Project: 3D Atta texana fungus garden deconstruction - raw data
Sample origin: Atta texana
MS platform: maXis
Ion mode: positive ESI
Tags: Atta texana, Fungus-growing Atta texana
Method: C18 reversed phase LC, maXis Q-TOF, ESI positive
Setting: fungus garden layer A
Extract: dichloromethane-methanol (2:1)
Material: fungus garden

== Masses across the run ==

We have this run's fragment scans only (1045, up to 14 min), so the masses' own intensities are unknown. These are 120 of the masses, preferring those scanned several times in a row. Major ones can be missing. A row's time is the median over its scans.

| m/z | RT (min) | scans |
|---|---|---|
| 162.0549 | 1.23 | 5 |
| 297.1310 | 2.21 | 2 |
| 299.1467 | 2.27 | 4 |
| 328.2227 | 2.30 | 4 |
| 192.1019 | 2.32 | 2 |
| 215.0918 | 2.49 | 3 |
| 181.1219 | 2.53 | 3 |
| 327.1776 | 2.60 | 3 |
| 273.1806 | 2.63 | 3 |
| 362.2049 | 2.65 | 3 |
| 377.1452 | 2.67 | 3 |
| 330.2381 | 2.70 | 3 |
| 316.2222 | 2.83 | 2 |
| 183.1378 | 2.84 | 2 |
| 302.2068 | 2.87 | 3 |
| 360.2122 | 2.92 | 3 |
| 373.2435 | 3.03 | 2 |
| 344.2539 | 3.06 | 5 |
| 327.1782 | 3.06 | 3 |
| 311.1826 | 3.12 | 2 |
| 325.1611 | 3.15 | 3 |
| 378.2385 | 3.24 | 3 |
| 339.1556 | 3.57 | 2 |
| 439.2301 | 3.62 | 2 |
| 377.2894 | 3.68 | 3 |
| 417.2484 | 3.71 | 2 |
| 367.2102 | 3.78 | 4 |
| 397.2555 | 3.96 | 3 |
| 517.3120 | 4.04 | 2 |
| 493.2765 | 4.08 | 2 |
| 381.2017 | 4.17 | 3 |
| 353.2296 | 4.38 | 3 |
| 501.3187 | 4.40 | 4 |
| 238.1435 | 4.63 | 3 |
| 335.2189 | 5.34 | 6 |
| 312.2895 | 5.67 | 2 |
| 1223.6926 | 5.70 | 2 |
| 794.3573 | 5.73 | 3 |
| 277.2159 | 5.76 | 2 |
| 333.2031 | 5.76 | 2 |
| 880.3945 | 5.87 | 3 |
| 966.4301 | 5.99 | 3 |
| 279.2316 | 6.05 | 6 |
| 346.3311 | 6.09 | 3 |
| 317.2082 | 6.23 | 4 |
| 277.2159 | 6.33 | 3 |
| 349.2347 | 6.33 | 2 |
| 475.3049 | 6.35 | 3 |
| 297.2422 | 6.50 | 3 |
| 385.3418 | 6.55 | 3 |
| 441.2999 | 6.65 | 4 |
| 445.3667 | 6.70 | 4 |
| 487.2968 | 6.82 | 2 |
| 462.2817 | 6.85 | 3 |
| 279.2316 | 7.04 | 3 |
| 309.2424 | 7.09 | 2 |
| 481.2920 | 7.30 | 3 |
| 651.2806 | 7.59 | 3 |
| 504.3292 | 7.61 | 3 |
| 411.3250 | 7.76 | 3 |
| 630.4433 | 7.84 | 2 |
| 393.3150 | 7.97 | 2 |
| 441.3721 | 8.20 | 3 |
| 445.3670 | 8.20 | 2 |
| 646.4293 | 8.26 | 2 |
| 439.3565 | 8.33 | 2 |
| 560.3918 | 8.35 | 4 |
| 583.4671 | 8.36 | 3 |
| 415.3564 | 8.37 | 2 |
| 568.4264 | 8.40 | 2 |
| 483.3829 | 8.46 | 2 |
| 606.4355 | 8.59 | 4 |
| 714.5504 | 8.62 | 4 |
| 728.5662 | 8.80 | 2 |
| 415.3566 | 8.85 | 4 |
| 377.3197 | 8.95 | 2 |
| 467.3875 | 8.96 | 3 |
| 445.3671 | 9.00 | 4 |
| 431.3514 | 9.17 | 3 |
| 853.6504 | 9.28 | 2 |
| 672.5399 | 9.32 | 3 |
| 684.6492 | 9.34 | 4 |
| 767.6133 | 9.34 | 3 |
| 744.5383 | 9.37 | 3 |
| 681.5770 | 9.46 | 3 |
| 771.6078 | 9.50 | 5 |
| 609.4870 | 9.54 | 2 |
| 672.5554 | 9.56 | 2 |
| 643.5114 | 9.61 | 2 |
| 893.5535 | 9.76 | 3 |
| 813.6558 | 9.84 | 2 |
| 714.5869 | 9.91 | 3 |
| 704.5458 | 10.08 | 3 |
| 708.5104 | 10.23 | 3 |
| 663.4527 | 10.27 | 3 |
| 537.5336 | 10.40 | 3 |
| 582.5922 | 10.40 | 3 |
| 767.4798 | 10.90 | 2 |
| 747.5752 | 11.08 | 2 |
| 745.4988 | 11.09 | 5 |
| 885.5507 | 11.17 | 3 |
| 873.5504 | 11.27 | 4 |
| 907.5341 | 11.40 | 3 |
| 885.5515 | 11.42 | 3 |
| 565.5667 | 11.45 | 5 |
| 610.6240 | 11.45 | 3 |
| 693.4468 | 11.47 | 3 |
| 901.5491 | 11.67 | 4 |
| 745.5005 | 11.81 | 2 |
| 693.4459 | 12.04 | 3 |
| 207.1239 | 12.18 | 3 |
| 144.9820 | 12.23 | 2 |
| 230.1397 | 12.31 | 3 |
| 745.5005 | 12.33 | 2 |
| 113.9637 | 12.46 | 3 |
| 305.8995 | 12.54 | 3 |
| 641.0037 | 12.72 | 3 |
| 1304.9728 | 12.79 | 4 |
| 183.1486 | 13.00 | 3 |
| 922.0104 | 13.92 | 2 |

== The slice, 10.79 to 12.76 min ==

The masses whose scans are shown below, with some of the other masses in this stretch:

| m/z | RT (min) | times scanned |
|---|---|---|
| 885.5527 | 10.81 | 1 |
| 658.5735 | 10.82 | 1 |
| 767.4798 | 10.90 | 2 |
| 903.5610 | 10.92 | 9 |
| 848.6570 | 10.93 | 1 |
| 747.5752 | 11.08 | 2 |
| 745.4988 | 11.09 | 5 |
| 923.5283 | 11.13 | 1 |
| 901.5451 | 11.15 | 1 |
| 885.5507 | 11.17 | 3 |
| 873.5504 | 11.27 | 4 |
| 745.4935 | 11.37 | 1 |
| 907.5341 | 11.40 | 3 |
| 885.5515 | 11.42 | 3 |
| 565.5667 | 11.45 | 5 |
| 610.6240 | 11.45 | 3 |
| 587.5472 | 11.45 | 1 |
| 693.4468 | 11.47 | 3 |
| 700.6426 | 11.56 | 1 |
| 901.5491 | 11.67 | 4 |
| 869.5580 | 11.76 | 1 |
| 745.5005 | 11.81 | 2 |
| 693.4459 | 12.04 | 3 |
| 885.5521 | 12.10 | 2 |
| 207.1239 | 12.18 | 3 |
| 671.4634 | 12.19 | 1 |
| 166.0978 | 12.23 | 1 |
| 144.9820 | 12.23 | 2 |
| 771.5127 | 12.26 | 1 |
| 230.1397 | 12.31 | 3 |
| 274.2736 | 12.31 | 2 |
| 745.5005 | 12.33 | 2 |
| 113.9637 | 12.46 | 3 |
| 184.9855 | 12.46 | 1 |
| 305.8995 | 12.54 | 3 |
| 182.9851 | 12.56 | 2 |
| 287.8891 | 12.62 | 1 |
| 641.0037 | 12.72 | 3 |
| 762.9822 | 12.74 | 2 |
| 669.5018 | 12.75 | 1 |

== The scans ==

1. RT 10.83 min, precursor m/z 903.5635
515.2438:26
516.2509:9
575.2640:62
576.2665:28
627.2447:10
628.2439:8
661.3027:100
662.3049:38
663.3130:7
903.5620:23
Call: Tentative composition C55H75N4O7+. A better scan would help confirm this.
Fragment ions:
903.5620 precursor
661.3027 C39H41N4O6+
575.2640 C35H35N4O4+

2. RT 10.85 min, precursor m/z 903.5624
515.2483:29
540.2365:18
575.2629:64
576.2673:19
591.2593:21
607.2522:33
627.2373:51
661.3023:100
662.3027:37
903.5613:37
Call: Tentative composition C55H75N4O7+. A better scan would help confirm this.
Fragment ions:
903.5613 precursor
661.3023 C39H41N4O6+
607.2522 C35H35N4O6+
591.2593 C35H35N4O5+
575.2629 C35H35N4O4+
540.2365 C33H34NO6+
515.2483 C26H35N4O7+

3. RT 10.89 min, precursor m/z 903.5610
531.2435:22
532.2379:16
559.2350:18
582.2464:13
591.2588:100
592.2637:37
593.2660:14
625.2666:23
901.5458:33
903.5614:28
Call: C55H75N4O7+; most likely C55H74N4O7 as [M+H]+. No structure assigned. A better scan would help confirm this.
Fragment ions:
903.5614 precursor
625.2666 C35H37N4O7+
591.2588 C35H35N4O5+
582.2464 C35H36NO7+
559.2350 C34H31N4O4+
532.2379 C34H32N2O4+•

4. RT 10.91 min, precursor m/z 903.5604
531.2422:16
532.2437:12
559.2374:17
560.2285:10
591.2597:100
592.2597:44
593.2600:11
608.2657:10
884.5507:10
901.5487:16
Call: C55H75N4O7+; most likely C55H74N4O7 as [M+H]+. No structure assigned. A better scan would help confirm this.
Fragment ions:
608.2657 C37H38NO7+
591.2597 C35H35N4O5+
559.2374 C36H33NO5+•
532.2437 C30H34N3O6+
531.2422 C35H33NO4+•

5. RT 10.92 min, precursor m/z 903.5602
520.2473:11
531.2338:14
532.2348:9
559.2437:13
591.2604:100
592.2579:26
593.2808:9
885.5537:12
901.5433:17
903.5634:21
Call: C55H75N4O7+; most likely C55H74N4O7 as [M+H]+. No structure assigned. Class: Tetrapyrroles and derivatives.
Fragment ions:
903.5634 precursor
885.5537 C55H73N4O6+ (loss of H2O)
592.2579 C36H36N2O6+•
591.2604 C35H35N4O5+
559.2437 C32H35N2O7+
531.2338 C30H33N3O6+•
520.2473 C34H34NO4+

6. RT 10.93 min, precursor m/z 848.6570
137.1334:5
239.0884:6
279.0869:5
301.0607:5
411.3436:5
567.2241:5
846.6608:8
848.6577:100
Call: Tentative composition C48H91NNaO9+. Another ion of the same compound would help confirm this.

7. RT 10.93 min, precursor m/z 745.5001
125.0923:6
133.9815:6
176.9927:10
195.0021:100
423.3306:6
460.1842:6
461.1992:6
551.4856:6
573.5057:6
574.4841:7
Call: Tentative composition C38H75NaO10P+.
Fragment ions:
573.5057 C34H69O6+
423.3306 C22H47O7+
195.0021 C3H9NaO6P+
176.9927 C3H7NaO5P+

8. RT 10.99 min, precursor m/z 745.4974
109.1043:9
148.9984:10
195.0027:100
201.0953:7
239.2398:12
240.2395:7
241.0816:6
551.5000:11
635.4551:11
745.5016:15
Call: Tentative composition C38H75NaO10P+.
Fragment ions:
745.5016 precursor
195.0027 C3H9NaO6P+

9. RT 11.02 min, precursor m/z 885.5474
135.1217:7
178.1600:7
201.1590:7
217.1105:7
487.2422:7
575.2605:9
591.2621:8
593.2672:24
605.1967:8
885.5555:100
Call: Tentative composition C55H73N4O6+. Class: Tetrapyrroles and derivatives. A better scan would help confirm this.
Fragment ions:
885.5555 precursor
593.2672 C36H37N2O6+
591.2621 C35H35N4O5+
217.1105 C13H15NO2+•
201.1590 C10H21N2O2+

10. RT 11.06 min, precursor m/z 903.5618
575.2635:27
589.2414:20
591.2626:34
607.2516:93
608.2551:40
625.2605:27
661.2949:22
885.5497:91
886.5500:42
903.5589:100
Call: C55H75N4O7+; most likely C55H74N4O7 as [M+H]+. No structure assigned. Class: Tetrapyrroles and derivatives.
Chance of each structure for C55H74N4O7 [M+H]+:
C=Cc1c(C)c2cc3nc(c4c5nc(cc6[nH]c(cc1[nH]2)c(C)c6CC)C(C)=C5C(=O)OC4(O)C(=O)OC)C(CCC(=O)OCC=C(C)CCCC(C)CCCC(C)CCCC(C)C)C3C 0.18
C=Cc1c(C)c2cc3nc(c4c5[nH]c(cc6nc(cc1[nH]2)C(CO)=C6CC)c(C)c5C(=O)C4(O)C(=O)OC)C(CCC(=O)OCC=C(C)CCCC(C)CCCC(C)CCCC(C)C)C3C (in silico) 0.03
not listed 0.79
Fragment ions:
903.5589 precursor
885.5497 C55H73N4O6+ (loss of H2O)
607.2516 C35H35N4O6+
591.2626 C35H35N4O5+
589.2414 C35H33N4O5+
575.2635 C35H35N4O4+

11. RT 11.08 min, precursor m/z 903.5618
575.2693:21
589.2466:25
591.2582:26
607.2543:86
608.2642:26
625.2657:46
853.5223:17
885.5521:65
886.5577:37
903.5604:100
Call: C55H75N4O7+; most likely C55H74N4O7 as [M+H]+. No structure assigned. Class: Tetrapyrroles and derivatives.
Chance of each structure for C55H74N4O7 [M+H]+:
C=Cc1c(C)c2cc3nc(c4c5nc(cc6[nH]c(cc1[nH]2)c(C)c6CC)C(C)=C5C(=O)OC4(O)C(=O)OC)C(CCC(=O)OCC=C(C)CCCC(C)CCCC(C)CCCC(C)C)C3C 0.18
C=Cc1c(C)c2cc3nc(c4c5[nH]c(cc6nc(cc1[nH]2)C(CO)=C6CC)c(C)c5C(=O)C4(O)C(=O)OC)C(CCC(=O)OCC=C(C)CCCC(C)CCCC(C)CCCC(C)C)C3C (in silico) 0.03
not listed 0.79
Fragment ions:
903.5604 precursor
886.5577 C55H74N4O6+•
885.5521 C55H73N4O6+ (loss of H2O)
853.5223 C54H69N4O5+
625.2657 C35H37N4O7+
608.2642 C37H38NO7+
607.2543 C35H35N4O6+
591.2582 C35H35N4O5+
589.2466 C35H33N4O5+

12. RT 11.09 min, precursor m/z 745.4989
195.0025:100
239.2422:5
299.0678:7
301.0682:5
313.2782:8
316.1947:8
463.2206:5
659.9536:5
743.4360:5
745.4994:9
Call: Tentative composition C38H75NaO10P+.
Fragment ions:
745.4994 precursor
195.0025 C3H9NaO6P+

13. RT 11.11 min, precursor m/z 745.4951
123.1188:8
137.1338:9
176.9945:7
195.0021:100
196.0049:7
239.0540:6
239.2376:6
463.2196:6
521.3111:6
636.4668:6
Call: Tentative composition C38H75NaO10P+.
Fragment ions:
239.2376 C16H31O+
239.0540 C11H11O6+
195.0021 C3H9NaO6P+

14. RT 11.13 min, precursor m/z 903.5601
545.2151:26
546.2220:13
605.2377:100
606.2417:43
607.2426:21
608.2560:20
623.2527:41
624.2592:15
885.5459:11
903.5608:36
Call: Tentative composition C55H75N4O7+.
Chance of each structure for C55H74N4O7 [M+H]+:
C=Cc1c(C)c2cc3nc(c4c5[nH]c(cc6nc(cc1[nH]2)C(C=O)=C6CC)c(C)c5C(=O)C4(O)C(=O)OC)C(CCC(=O)OCCC(C)CCCC(C)CCCC(C)CCCC(C)C)C3C (in silico) 0.10
not listed 0.90
Fragment ions:
903.5608 precursor
624.2592 C35H36N4O7+•
623.2527 C35H35N4O7+
605.2377 C35H33N4O6+
546.2220 C30H32N3O7+

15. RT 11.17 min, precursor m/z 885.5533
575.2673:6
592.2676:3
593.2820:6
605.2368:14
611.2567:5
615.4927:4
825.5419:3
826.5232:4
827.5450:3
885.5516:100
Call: Tentative composition C55H73N4O6+.
Fragment ions:
885.5516 precursor
827.5450 C53H71N4O4+ (loss of C2H2O2)
826.5232 C54H70N2O5+•
825.5419 C54H71N3O4+•
615.4927 C46H63+
605.2368 C35H33N4O6+
592.2676 C37H38NO6+
575.2673 C35H35N4O4+

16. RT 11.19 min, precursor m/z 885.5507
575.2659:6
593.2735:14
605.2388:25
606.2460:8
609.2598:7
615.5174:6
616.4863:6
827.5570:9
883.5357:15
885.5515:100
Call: Tentative composition C55H73N4O6+. Class: Tetrapyrroles and derivatives.
Fragment ions:
885.5515 precursor
827.5570 C54H73N3O4+•
606.2460 C35H34N4O6+•
605.2388 C35H33N4O6+
593.2735 C35H37N4O5+
575.2659 C35H35N4O4+

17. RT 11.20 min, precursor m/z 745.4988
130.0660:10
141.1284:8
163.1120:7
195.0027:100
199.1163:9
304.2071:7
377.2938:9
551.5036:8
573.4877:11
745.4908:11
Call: C38H75NaO10P+; most likely C38H75O10P as [M+Na]+. No structure assigned. Class: Glycerophospholipids.
Fragment ions:
745.4908 precursor
551.5036 C35H67O4+
195.0027 C3H9NaO6P+
163.1120 C11H15O+

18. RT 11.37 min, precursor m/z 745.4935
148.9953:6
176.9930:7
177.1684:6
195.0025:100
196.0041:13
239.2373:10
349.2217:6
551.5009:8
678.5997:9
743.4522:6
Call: Tentative composition C38H75NaO10P+.
Fragment ions:
349.2217 C17H33O7+
239.2373 C16H31O+
195.0025 C3H9NaO6P+
176.9930 C3H7NaO5P+

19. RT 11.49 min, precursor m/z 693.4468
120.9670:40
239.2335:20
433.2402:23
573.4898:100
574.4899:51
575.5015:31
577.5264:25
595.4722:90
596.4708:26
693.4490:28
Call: Tentative composition C37H67NaO8P+. A better scan would help confirm this.

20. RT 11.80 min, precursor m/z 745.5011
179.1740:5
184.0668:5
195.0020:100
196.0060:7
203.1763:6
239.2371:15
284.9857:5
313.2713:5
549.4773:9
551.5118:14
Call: C38H75NaO10P+; most likely C38H75O10P as [M+Na]+. No structure assigned. Class: Glycerophospholipids.
Fragment ions:
239.2371 C16H31O+
195.0020 C3H9NaO6P+

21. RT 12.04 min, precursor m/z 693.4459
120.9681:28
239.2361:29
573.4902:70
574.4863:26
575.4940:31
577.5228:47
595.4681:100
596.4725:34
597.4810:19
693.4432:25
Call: Tentative composition C37H67NaO8P+. A better scan would help confirm this.

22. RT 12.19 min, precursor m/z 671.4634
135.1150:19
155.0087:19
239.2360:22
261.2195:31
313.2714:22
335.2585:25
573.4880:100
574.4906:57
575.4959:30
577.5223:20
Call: Composition C37H68O8P+; not identified further. A better scan would help confirm this.

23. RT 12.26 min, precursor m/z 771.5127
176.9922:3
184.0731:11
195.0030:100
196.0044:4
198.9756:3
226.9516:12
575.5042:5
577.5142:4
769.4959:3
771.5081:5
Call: C40H77NaO10P+; most likely C40H77O10P as [M+Na]+. No structure assigned. Class: Glycerophospholipids.
Fragment ions:
771.5081 precursor
577.5142 C35H70NaO4+
575.5042 C37H67O4+
195.0030 C3H9NaO6P+

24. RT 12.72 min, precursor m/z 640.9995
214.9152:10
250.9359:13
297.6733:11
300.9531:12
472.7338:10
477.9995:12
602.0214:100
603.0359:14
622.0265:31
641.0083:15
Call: Reads as inorganic or metal-containing ion.

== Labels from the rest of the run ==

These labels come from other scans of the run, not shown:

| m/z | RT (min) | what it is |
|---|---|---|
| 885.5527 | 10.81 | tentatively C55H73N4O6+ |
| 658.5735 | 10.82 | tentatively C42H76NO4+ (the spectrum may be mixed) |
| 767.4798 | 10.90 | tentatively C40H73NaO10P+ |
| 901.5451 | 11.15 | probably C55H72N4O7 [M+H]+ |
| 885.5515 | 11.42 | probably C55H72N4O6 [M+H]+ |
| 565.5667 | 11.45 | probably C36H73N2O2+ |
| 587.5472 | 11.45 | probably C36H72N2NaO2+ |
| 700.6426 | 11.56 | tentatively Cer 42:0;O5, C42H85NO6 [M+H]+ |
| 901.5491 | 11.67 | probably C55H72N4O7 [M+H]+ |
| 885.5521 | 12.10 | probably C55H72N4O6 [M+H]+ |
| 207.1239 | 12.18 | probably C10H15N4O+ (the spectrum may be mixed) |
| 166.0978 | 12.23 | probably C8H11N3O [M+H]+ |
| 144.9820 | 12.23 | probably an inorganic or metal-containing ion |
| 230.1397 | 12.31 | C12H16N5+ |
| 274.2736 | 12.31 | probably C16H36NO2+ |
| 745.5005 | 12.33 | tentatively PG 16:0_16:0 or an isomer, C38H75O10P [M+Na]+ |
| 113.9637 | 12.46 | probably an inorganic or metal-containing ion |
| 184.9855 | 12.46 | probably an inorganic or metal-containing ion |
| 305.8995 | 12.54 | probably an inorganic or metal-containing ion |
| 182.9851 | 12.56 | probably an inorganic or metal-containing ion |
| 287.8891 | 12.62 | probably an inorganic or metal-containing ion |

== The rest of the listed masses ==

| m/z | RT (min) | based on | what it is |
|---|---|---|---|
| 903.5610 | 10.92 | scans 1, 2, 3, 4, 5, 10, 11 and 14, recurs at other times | probably C55H74N4O7 [M+H]+ (perhaps background, or a peak's tail) |
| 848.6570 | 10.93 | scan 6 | tentatively C48H91NNaO9+ |
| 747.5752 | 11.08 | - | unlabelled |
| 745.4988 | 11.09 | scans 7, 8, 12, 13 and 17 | probably C38H75O10P [M+Na]+ |
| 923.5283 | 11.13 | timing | probably [M+Na]+ of the molecule that gives 901.5451 (C55H72N4O7) |
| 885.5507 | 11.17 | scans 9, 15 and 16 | tentatively C55H73N4O6+ |
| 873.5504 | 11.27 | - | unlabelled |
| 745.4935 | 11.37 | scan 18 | tentatively C38H75NaO10P+ |
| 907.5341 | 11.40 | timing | probably [M+Na]+ of the molecule that gives 885.5515 (C55H72N4O6) |
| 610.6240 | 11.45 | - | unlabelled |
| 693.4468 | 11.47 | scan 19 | tentatively C37H67NaO8P+ |
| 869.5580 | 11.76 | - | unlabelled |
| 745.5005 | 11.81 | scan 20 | probably C38H75O10P [M+Na]+ |
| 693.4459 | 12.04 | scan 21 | tentatively C37H67NaO8P+ |
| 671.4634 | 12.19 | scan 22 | probably C37H68O8P+ |
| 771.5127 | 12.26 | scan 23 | probably C40H77O10P [M+Na]+ |
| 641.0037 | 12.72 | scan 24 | probably an inorganic or metal-containing ion |
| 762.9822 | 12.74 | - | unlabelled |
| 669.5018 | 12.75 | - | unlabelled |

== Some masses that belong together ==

- At 11.15 min, 2 masses probably come from one molecule, C55H72N4O7: 901.5451 [M+H]+ and 923.5283 [M+Na]+.
- At 11.42 min, 2 masses probably come from one molecule, C55H72N4O6: 885.5515 [M+H]+ and 907.5341 [M+Na]+.